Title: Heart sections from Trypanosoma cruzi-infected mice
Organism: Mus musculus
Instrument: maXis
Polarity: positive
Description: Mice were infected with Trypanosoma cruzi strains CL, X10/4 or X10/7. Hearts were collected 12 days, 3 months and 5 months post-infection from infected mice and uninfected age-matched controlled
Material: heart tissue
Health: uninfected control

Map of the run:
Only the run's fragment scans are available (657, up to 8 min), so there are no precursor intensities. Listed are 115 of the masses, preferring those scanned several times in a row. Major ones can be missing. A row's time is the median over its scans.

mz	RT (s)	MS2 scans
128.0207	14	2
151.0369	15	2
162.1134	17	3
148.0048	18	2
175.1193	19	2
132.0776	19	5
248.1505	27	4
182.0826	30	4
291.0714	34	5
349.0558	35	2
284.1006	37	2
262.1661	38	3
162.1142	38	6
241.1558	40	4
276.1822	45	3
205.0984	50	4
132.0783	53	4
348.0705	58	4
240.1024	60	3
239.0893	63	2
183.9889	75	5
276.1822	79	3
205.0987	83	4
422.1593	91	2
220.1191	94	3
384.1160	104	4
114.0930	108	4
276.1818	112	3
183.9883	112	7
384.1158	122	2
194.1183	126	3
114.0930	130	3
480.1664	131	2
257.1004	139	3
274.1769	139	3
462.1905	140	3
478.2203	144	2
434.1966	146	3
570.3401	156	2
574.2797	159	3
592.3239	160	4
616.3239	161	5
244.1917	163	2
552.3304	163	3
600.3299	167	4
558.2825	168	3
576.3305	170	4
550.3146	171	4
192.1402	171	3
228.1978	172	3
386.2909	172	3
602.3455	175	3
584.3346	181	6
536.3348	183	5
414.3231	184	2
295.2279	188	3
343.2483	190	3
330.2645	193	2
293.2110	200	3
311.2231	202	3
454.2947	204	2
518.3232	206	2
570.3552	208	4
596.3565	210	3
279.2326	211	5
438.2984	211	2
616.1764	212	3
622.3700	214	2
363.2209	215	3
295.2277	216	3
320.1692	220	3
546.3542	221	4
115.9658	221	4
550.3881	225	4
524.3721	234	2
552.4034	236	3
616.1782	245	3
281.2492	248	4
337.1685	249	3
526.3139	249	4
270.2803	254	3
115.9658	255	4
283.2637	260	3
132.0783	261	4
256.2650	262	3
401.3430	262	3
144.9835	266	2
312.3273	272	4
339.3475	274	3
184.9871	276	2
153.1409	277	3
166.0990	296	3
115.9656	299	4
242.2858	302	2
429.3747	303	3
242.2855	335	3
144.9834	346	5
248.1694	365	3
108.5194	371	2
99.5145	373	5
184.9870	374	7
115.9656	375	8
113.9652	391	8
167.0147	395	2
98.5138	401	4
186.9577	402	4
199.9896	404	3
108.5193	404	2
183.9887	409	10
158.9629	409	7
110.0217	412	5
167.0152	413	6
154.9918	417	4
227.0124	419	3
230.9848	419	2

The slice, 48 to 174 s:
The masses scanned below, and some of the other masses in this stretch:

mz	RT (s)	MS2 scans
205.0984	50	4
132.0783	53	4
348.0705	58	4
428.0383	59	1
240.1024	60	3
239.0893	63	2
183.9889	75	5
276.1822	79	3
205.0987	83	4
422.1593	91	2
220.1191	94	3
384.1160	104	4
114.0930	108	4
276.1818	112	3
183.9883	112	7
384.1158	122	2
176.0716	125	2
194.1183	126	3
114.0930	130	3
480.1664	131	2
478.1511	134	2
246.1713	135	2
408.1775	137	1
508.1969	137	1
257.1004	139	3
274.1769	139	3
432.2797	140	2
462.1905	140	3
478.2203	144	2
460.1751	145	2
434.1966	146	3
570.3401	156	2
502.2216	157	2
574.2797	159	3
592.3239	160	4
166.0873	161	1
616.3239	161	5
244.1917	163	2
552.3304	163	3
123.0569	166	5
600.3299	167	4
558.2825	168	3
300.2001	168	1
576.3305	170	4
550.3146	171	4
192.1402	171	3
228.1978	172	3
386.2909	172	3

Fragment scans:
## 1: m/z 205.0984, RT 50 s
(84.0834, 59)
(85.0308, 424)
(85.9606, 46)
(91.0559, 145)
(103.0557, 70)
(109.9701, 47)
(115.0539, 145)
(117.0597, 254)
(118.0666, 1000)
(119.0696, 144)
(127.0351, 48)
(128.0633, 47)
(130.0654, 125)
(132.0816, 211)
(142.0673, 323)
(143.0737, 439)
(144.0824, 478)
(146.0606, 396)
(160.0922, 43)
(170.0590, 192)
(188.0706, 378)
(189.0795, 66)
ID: Ion formula C11H13N2O2+; adduct and structure open. Confidence 0.92. Likely class: Indoles and derivatives.
Possible structures for C11H12N2O2 [M+H]+ (probability):
  Tryptophan, NC(Cc1c[nH]c2ccccc12)C(=O)O: 22%
  other: 78%
Peaks:
  84.0834 = C5H10N+
  85.0308 = C4H5O2+
  91.0559 = C7H7+
  103.0557 = C8H7+
  115.0539 = C9H7+ (C2H6N2O2 lost)
  118.0666 = C8H8N+ (C3H5NO2 lost)
  130.0654 = C9H8N+ (C2H5NO2 lost)
  132.0816 = C9H10N+ (C2H3NO2 lost)
  142.0673 = C10H8N+ (CH5NO2 lost)
  144.0824 = C10H10N+ (CH3NO2 lost)
  146.0606 = C9H8NO+ (C2H5NO lost)
  188.0706 = C11H10NO2+ (NH3 lost)

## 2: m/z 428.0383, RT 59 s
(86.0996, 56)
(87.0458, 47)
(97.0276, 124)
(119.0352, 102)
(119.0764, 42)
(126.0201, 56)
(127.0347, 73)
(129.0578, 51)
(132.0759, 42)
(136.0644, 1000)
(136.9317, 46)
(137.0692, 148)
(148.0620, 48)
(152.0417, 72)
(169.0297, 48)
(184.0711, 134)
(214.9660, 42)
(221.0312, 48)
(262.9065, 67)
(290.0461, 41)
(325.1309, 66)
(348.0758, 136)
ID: [M+H]+ of C10H15N5O10P2: Adenosine 5'-diphosphate, Nc1ncnc2c1ncn2C1OC(COP(=O)(O)OP(=O)(O)O)C(O)C1O, or an isomer much like it. Confidence 0.93.
Possible structures for C10H15N5O10P2 [M+H]+ (probability):
  Adenosine 5'-diphosphate, Nc1ncnc2c1ncn2C1OC(COP(=O)(O)OP(=O)(O)O)C(O)C1O: 46%
  Adenosine 3',5'-diphosphate, Nc1ncnc2c1ncn2C1OC(COP(=O)(O)O)C(OP(=O)(O)O)C1O: 18%
  Nc1ncnc2c1ncn2C1OC(COP(=O)(O)O)C(O)(P(=O)(O)O)C1O: 5%
  adenosine-2'-5'-diphosphate, Nc1ncnc2c1ncn2C1OC(COP(=O)(O)O)C(O)C1OP(=O)(O)O: 4%
  N=c1ncn(P(=O)(O)O)c2c1ncn2C1OC(COP(=O)(O)O)C(O)C1O: 3%
  other: 24%
Peaks:
  87.0458 = C4H7O2+
  126.0201 = C5H4NO3+
  348.0758 = C10H15N5O7P+ (HPO3 lost)

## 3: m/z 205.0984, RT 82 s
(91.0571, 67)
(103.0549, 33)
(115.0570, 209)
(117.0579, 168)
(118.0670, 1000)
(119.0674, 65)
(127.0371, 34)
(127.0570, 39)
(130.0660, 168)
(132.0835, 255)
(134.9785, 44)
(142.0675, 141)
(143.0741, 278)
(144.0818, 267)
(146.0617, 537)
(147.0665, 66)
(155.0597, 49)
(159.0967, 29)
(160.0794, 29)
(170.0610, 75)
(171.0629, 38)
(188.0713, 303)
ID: Ion formula C11H13N2O2+; adduct and structure open. Confidence 0.92. Likely class: Indoles and derivatives.
Possible structures for C11H12N2O2 [M+H]+ (probability):
  Tryptophan, NC(Cc1c[nH]c2ccccc12)C(=O)O: 23%
  other: 77%
Peaks:
  115.0570 = C9H7+ (C2H6N2O2 lost)
  118.0670 = C8H8N+ (C3H5NO2 lost)
  130.0660 = C9H8N+ (C2H5NO2 lost)
  132.0835 = C9H10N+ (C2H3NO2 lost)
  142.0675 = C10H8N+ (CH5NO2 lost)
  144.0818 = C10H10N+ (CH3NO2 lost)
  146.0617 = C9H8NO+ (C2H5NO lost)
  170.0610 = C11H8NO+ (H2O + NH3 lost)
  188.0713 = C11H10NO2+ (NH3 lost)

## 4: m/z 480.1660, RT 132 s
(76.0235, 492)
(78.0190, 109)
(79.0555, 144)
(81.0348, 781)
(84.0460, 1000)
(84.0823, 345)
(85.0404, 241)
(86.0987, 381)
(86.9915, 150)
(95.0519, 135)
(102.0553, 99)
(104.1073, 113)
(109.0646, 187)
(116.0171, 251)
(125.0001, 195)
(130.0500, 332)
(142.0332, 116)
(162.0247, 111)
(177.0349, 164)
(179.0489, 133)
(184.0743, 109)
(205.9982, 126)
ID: Ion formula C18H30N3O10S+; adduct and structure open. Confidence 0.92.
Peaks:
  76.0235 = C2H6NS+
  78.0190 = CH4NO3+
  79.0555 = C6H7+
  81.0348 = C5H5O+
  84.0460 = C4H6NO+
  84.0823 = C5H10N+
  85.0404 = C3H5N2O+
  86.0987 = C5H12N+
  86.9915 = C3H3OS+
  95.0519 = C6H7O+
  102.0553 = C4H8NO2+
  104.1073 = C5H14NO+
  116.0171 = C4H6NOS+
  125.0001 = C4HN2O3+
  130.0500 = C5H8NO3+
  142.0332 = C6H8NOS+
  162.0247 = C5H8NO3S+
  205.9982 = C2H8NO8S+

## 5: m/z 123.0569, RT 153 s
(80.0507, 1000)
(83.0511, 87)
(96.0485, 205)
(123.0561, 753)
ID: [M+H]+ of C6H6N2O; best candidate, uncertain: Nicotinamide, NC(=O)c1cccnc1. This scan alone may not settle the call. Confidence 0.60.
Possible structures for C6H6N2O [M+H]+ (probability):
  Nicotinamide, NC(=O)c1cccnc1: 60%
  Isonicotinamide, NC(=O)c1ccncc1: 5%
  other: 35%
Peaks:
  80.0507 = C5H6N+ (HNCO lost)
  83.0511 = C5H7O+ (CN2 lost)
  123.0561 = C6H7N2O+ precursor

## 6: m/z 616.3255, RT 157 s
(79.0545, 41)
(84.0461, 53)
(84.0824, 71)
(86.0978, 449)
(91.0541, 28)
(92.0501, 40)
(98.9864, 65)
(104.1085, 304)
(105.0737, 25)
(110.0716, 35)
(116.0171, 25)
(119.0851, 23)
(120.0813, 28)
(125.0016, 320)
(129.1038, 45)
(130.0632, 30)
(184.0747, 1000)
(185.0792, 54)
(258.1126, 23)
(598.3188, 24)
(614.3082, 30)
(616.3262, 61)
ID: Tentatively the lipid LPC 22:6;O3 (C30H50NO10P, [M+H]+). Confidence 0.65.
Peaks:
  79.0545 = C6H7+
  84.0461 = C4H6NO+
  84.0824 = C5H10N+
  86.0978 = C5H12N+
  92.0501 = C6H6N+
  98.9864 = H4O4P+
  104.1085 = C5H14NO+
  125.0016 = C2H6O4P+
  184.0747 = C5H15NO4P+
  616.3262 = C30H51NO10P+ precursor

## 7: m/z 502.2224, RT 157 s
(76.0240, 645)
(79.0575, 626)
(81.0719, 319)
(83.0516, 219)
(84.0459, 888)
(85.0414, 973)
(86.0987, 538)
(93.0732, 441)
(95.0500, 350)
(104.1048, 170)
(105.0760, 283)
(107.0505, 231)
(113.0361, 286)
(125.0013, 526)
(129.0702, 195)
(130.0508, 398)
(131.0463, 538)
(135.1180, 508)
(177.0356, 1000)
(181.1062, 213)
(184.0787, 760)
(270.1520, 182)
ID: Best ion formula, uncertain: C22H36N3O8S+. Confidence 0.89. Likely class: Carboxylic acids and derivatives. This scan alone may not settle the call.
Peaks:
  76.0240 = C2H6NS+
  81.0719 = C6H9+
  83.0516 = C5H7O+
  84.0459 = C4H6NO+
  85.0414 = C3H5N2O+
  86.0987 = C5H12N+
  95.0500 = C6H7O+
  105.0760 = C5H13S+
  107.0505 = C7H7O+
  113.0361 = C4H5N2O2+
  129.0702 = C10H9+
  130.0508 = C5H8NO3+
  131.0463 = C4H7N2O3+
  135.1180 = C10H15+
  181.1062 = C11H17S+

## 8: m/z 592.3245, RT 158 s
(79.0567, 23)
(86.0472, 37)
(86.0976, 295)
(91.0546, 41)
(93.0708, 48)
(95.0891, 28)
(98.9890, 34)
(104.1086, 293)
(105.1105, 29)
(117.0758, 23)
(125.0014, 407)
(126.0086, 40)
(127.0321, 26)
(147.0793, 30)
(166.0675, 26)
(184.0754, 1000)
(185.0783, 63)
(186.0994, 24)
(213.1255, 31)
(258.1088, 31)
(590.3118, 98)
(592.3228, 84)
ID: Tentatively 2-(prostaglandin H2)-glycero-3-phosphocholine, CCCCCC(O)C=CC1C2CC(OO2)C1CC=CCCCC(=O)OC(CO)COP(=O)([O-])OCC[N+](C)(C)C or a related isomer (C28H50NO10P, [M+H]+). Confidence 0.51. Likely class: Fatty Acyls.
Possible structures for C28H50NO10P [M+H]+ (probability):
  2-(prostaglandin H2)-glycero-3-phosphocholine, CCCCCC(O)C=CC1C2CC(OO2)C1CC=CCCCC(=O)OC(CO)COP(=O)([O-])OCC[N+](C)(C)C: 16%
  2-(prostaglandin E2)-glycero-3-phosphocholine, CCCCCC(O)C=CC1C(O)CC(=O)C1CC=CCCCC(=O)OC(CO)COP(=O)([O-])OCC[N+](C)(C)C: 12%
  other: 72%
Peaks:
  86.0976 = C5H12N+
  91.0546 = C7H7+
  93.0708 = C7H9+
  104.1086 = C5H14NO+
  125.0014 = C2H6O4P+
  592.3228 = C28H51NO10P+ precursor

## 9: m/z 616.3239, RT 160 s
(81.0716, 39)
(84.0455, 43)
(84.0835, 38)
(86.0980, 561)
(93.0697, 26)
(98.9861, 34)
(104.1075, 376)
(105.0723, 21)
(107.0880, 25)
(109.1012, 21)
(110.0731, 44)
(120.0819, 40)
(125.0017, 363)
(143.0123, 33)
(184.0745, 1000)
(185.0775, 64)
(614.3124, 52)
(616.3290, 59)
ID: Tentatively the lipid LPC 22:6;O3 (C30H50NO10P, [M+H]+). Confidence 0.65.
Peaks:
  84.0455 = C4H6NO+
  86.0980 = C5H12N+
  104.1075 = C5H14NO+
  125.0017 = C2H6O4P+
  184.0745 = C5H15NO4P+
  616.3290 = C30H51NO10P+ precursor

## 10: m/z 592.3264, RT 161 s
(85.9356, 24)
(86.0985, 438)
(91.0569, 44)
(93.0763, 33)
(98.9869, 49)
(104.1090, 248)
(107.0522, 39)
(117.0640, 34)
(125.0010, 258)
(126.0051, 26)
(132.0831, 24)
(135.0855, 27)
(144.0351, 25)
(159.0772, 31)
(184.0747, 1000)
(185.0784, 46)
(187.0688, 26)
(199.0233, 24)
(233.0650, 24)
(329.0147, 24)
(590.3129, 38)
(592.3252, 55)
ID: Tentatively 2-(prostaglandin H2)-glycero-3-phosphocholine, CCCCCC(O)C=CC1C2CC(OO2)C1CC=CCCCC(=O)OC(CO)COP(=O)([O-])OCC[N+](C)(C)C or a related isomer (C28H50NO10P, [M+H]+). Confidence 0.51. Likely class: Fatty Acyls.
Possible structures for C28H50NO10P [M+H]+ (probability):
  2-(prostaglandin H2)-glycero-3-phosphocholine, CCCCCC(O)C=CC1C2CC(OO2)C1CC=CCCCC(=O)OC(CO)COP(=O)([O-])OCC[N+](C)(C)C: 16%
  2-(prostaglandin E2)-glycero-3-phosphocholine, CCCCCC(O)C=CC1C(O)CC(=O)C1CC=CCCCC(=O)OC(CO)COP(=O)([O-])OCC[N+](C)(C)C: 12%
  other: 72%
Peaks:
  86.0985 = C5H12N+
  91.0569 = C7H7+
  104.1090 = C5H14NO+
  125.0010 = C2H6O4P+
  184.0747 = C5H15NO4P+
  592.3252 = C28H51NO10P+ precursor

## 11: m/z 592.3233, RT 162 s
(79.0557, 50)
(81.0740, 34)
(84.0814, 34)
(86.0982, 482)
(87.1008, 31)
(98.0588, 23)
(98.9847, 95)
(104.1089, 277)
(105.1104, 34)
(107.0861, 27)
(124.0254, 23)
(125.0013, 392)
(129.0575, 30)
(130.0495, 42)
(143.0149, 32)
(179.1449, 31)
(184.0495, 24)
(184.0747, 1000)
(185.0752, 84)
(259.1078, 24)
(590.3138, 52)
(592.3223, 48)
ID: Tentatively 2-(prostaglandin H2)-glycero-3-phosphocholine, CCCCCC(O)C=CC1C2CC(OO2)C1CC=CCCCC(=O)OC(CO)COP(=O)([O-])OCC[N+](C)(C)C or a related isomer (C28H50NO10P, [M+H]+). Confidence 0.51. Likely class: Fatty Acyls.
Possible structures for C28H50NO10P [M+H]+ (probability):
  2-(prostaglandin H2)-glycero-3-phosphocholine, CCCCCC(O)C=CC1C2CC(OO2)C1CC=CCCCC(=O)OC(CO)COP(=O)([O-])OCC[N+](C)(C)C: 16%
  2-(prostaglandin E2)-glycero-3-phosphocholine, CCCCCC(O)C=CC1C(O)CC(=O)C1CC=CCCCC(=O)OC(CO)COP(=O)([O-])OCC[N+](C)(C)C: 12%
  other: 72%
Peaks:
  79.0557 = C6H7+
  86.0982 = C5H12N+
  98.9847 = H4O4P+
  104.1089 = C5H14NO+
  125.0013 = C2H6O4P+
  130.0495 = C5H8NO3+
  184.0747 = C5H15NO4P+

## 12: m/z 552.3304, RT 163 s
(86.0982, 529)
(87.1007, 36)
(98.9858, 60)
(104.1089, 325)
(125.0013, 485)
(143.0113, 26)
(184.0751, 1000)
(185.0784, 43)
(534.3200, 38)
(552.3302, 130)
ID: Tentatively the lipid PC 18:1;O (C26H50NO9P, [M+H]+). Confidence 0.75.
Peaks:
  86.0982 = C5H12N+
  98.9858 = H4O4P+
  104.1089 = C5H14NO+
  125.0013 = C2H6O4P+
  184.0751 = C5H15NO4P+
  552.3302 = C26H51NO9P+ precursor

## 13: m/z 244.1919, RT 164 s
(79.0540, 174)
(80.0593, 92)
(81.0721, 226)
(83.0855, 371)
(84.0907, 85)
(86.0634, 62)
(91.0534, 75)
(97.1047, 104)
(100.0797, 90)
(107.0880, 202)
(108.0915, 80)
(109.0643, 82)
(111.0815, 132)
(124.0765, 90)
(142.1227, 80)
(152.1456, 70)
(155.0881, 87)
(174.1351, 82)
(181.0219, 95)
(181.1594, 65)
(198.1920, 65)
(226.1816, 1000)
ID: Tentatively N-Undecanoylglycine, CCCCCCCCCCC(=O)NCC(=O)O or a related isomer (C13H25NO3, [M+H]+). Confidence 0.58.
Possible structures for C13H25NO3 [M+H]+ (probability):
  N-Undecanoylglycine, CCCCCCCCCCC(=O)NCC(=O)O: 45%
  other: 55%
Peaks:
  79.0540 = C6H7+
  81.0721 = C6H9+
  83.0855 = C6H11+
  91.0534 = C7H7+
  107.0880 = C8H11+
  109.0643 = C7H9O+
  111.0815 = C7H11O+
  124.0765 = C7H10NO+
  142.1227 = C8H16NO+
  152.1456 = C10H18N+ (C3H8O3 lost)
  181.1594 = C12H21O+ (CH5NO2 lost)
  226.1816 = C13H24NO2+ (H2O lost)

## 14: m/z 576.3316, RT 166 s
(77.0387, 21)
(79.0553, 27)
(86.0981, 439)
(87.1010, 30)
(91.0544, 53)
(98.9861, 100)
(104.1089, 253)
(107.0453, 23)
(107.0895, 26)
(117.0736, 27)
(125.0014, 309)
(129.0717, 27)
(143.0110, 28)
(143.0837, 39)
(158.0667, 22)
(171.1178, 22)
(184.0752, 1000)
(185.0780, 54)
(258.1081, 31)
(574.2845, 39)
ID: Ion C28H51NO9P+, likely [M+H]+ of C28H50NO9P; structure open. Confidence 0.93.
Peaks:
  86.0981 = C5H12N+
  91.0544 = C7H7+
  98.9861 = H4O4P+
  104.1089 = C5H14NO+
  125.0014 = C2H6O4P+

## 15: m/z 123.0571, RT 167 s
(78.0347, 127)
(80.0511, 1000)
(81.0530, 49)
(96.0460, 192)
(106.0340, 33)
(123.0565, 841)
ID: [M+H]+ of C6H6N2O; best candidate, uncertain: Nicotinamide, NC(=O)c1cccnc1. This scan alone may not settle the call. Confidence 0.52.
Possible structures for C6H6N2O [M+H]+ (probability):
  Nicotinamide, NC(=O)c1cccnc1: 52%
  other: 48%
Peaks:
  78.0347 = C5H4N+ (CH3NO lost)
  80.0511 = C5H6N+ (HNCO lost)
  96.0460 = C5H6NO+ (HCN lost)
  123.0565 = C6H7N2O+ precursor

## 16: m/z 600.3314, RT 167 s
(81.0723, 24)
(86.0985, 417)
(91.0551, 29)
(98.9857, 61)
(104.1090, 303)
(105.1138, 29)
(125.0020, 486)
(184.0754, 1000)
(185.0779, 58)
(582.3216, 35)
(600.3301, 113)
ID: Ion C30H51NO9P+, likely [M+H]+ of C30H50NO9P; structure open. Confidence 0.73. Likely class: Glycerophospholipids.
Peaks:
  86.0985 = C5H12N+
  98.9857 = H4O4P+
  104.1090 = C5H14NO+
  125.0020 = C2H6O4P+
  600.3301 = C30H51NO9P+ precursor

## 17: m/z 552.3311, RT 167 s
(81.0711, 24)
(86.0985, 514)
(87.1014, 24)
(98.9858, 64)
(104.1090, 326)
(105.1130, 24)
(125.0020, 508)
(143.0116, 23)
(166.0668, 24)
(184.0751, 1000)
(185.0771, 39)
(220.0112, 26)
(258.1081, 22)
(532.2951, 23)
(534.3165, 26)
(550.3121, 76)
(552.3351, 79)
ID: Tentatively the lipid PC 18:1;O (C26H50NO9P, [M+H]+). Confidence 0.75.
Peaks:
  86.0985 = C5H12N+
  98.9858 = H4O4P+
  104.1090 = C5H14NO+
  125.0020 = C2H6O4P+
  552.3351 = C26H51NO9P+ precursor

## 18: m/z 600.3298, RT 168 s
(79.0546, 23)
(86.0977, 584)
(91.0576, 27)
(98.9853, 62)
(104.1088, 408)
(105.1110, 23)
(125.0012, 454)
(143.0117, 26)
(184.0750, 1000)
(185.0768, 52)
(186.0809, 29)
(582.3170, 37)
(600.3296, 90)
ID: Ion C30H51NO9P+, likely [M+H]+ of C30H50NO9P; structure open. Confidence 0.73.
Peaks:
  86.0977 = C5H12N+
  98.9853 = H4O4P+
  104.1088 = C5H14NO+
  125.0012 = C2H6O4P+
  184.0750 = C5H15NO4P+
  600.3296 = C30H51NO9P+ precursor

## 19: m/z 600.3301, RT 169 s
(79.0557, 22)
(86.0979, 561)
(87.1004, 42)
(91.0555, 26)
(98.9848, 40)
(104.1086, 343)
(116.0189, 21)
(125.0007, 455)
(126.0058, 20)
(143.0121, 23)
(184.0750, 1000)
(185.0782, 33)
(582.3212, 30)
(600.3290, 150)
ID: Ion C30H51NO9P+, likely [M+H]+ of C30H50NO9P; structure open. Confidence 0.73. Likely class: Glycerophospholipids.
Peaks:
  86.0979 = C5H12N+
  98.9848 = H4O4P+
  104.1086 = C5H14NO+
  125.0007 = C2H6O4P+
  184.0750 = C5H15NO4P+
  600.3290 = C30H51NO9P+ precursor

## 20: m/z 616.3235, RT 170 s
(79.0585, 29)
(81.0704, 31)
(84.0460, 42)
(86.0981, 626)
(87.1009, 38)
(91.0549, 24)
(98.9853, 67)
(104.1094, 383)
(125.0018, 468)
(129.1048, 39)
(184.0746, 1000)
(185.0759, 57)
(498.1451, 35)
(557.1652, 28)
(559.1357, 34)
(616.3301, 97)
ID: Tentatively the lipid LPC 22:6;O3 (C30H50NO10P, [M+H]+). Confidence 0.65.
Peaks:
  84.0460 = C4H6NO+
  86.0981 = C5H12N+
  98.9853 = H4O4P+
  104.1094 = C5H14NO+
  125.0018 = C2H6O4P+
  184.0746 = C5H15NO4P+
  616.3301 = C30H51NO10P+ precursor

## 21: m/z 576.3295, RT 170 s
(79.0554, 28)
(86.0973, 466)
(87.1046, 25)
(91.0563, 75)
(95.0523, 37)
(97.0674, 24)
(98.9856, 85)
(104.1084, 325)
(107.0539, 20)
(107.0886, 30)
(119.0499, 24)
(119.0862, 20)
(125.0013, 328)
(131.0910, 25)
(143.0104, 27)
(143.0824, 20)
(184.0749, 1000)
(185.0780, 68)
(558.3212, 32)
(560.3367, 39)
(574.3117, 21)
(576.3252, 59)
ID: Ion C28H51NO9P+, likely [M+H]+ of C28H50NO9P; structure open. Confidence 0.93.
Peaks:
  86.0973 = C5H12N+
  91.0563 = C7H7+
  98.9856 = H4O4P+
  104.1084 = C5H14NO+
  125.0013 = C2H6O4P+
  184.0749 = C5H15NO4P+

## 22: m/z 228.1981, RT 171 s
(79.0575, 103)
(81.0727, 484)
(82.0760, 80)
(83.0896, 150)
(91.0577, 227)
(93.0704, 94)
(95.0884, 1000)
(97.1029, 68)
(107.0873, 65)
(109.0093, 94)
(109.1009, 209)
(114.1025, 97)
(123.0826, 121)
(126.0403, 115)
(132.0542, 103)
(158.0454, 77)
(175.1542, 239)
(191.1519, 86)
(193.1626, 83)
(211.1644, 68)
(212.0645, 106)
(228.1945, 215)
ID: Best ion formula, uncertain: C13H26NO2+. Much of the strong signal is not assigned to this ion.

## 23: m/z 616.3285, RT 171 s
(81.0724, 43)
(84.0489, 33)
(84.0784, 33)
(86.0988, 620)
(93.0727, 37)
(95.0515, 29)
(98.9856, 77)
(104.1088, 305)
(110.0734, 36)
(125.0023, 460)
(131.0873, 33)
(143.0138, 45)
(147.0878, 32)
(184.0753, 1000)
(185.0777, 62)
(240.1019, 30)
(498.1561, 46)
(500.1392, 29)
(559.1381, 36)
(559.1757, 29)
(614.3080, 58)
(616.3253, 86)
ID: Ion C30H51NO10P+, likely [M+H]+ of C30H50NO10P; structure open. Confidence 0.71. Likely class: Glycerophospholipids.
Possible structures for C30H50NO10P [M+H]+ (probability):
  CCCCCC(O)C=CC1C(=O)C=CC1CC=CCCCC(=O)OC(COC(C)=O)COP(=O)([O-])OCC[N+](C)(C)C: 6%
  CCCCCC(O)C=CC1C(=O)C=CC1CC=CCCCC(=O)OCC(COP(=O)([O-])OCC[N+](C)(C)C)OC(C)=O: 6%
  other: 88%
Peaks:
  81.0724 = C6H9+
  86.0988 = C5H12N+
  98.9856 = H4O4P+
  104.1088 = C5H14NO+
  125.0023 = C2H6O4P+
  616.3253 = C30H51NO10P+ precursor

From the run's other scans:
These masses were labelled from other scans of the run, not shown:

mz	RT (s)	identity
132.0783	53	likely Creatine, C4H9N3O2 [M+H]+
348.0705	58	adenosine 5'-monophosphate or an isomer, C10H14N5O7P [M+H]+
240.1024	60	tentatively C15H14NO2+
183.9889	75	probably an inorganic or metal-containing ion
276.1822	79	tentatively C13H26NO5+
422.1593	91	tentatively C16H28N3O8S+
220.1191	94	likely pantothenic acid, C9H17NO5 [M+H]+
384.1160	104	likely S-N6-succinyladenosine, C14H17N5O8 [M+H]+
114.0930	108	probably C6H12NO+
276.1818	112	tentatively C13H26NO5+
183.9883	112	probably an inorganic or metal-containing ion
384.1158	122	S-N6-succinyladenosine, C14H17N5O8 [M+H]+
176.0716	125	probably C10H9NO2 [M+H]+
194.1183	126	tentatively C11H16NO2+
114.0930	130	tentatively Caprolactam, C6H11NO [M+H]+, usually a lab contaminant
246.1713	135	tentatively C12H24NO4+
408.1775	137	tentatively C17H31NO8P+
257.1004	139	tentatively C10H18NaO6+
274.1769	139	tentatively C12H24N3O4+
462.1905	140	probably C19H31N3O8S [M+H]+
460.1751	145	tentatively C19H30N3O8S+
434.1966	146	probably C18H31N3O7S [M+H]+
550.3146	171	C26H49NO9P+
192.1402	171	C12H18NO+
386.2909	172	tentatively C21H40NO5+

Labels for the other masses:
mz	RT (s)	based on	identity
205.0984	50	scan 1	C11H13N2O2+
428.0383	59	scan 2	Adenosine 5'-diphosphate or an isomer, C10H15N5O10P2 [M+H]+
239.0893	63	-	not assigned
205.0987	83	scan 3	C11H13N2O2+
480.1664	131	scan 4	C18H30N3O10S+
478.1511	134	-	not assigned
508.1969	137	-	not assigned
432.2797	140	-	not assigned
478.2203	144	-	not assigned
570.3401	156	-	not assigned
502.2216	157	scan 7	tentatively C22H36N3O8S+
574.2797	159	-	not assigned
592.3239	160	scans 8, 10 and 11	tentatively 2-(prostaglandin H2)-glycero-3-phosphocholine or an isomer, C28H50NO10P [M+H]+
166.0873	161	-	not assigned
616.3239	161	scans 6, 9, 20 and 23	tentatively LPC 22:6;O3, C30H50NO10P [M+H]+
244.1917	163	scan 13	tentatively N-Undecanoylglycine or an isomer, C13H25NO3 [M+H]+
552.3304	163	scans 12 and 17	tentatively PC 18:1;O, C26H50NO9P [M+H]+
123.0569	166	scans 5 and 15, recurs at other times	tentatively Nicotinamide, C6H6N2O [M+H]+ (perhaps background, or a peak's tail)
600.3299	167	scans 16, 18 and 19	probably C30H50NO9P [M+H]+
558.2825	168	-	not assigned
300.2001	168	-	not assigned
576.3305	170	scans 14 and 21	probably C28H50NO9P [M+H]+
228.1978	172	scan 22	tentatively C13H26NO2+ (the spectrum may be mixed)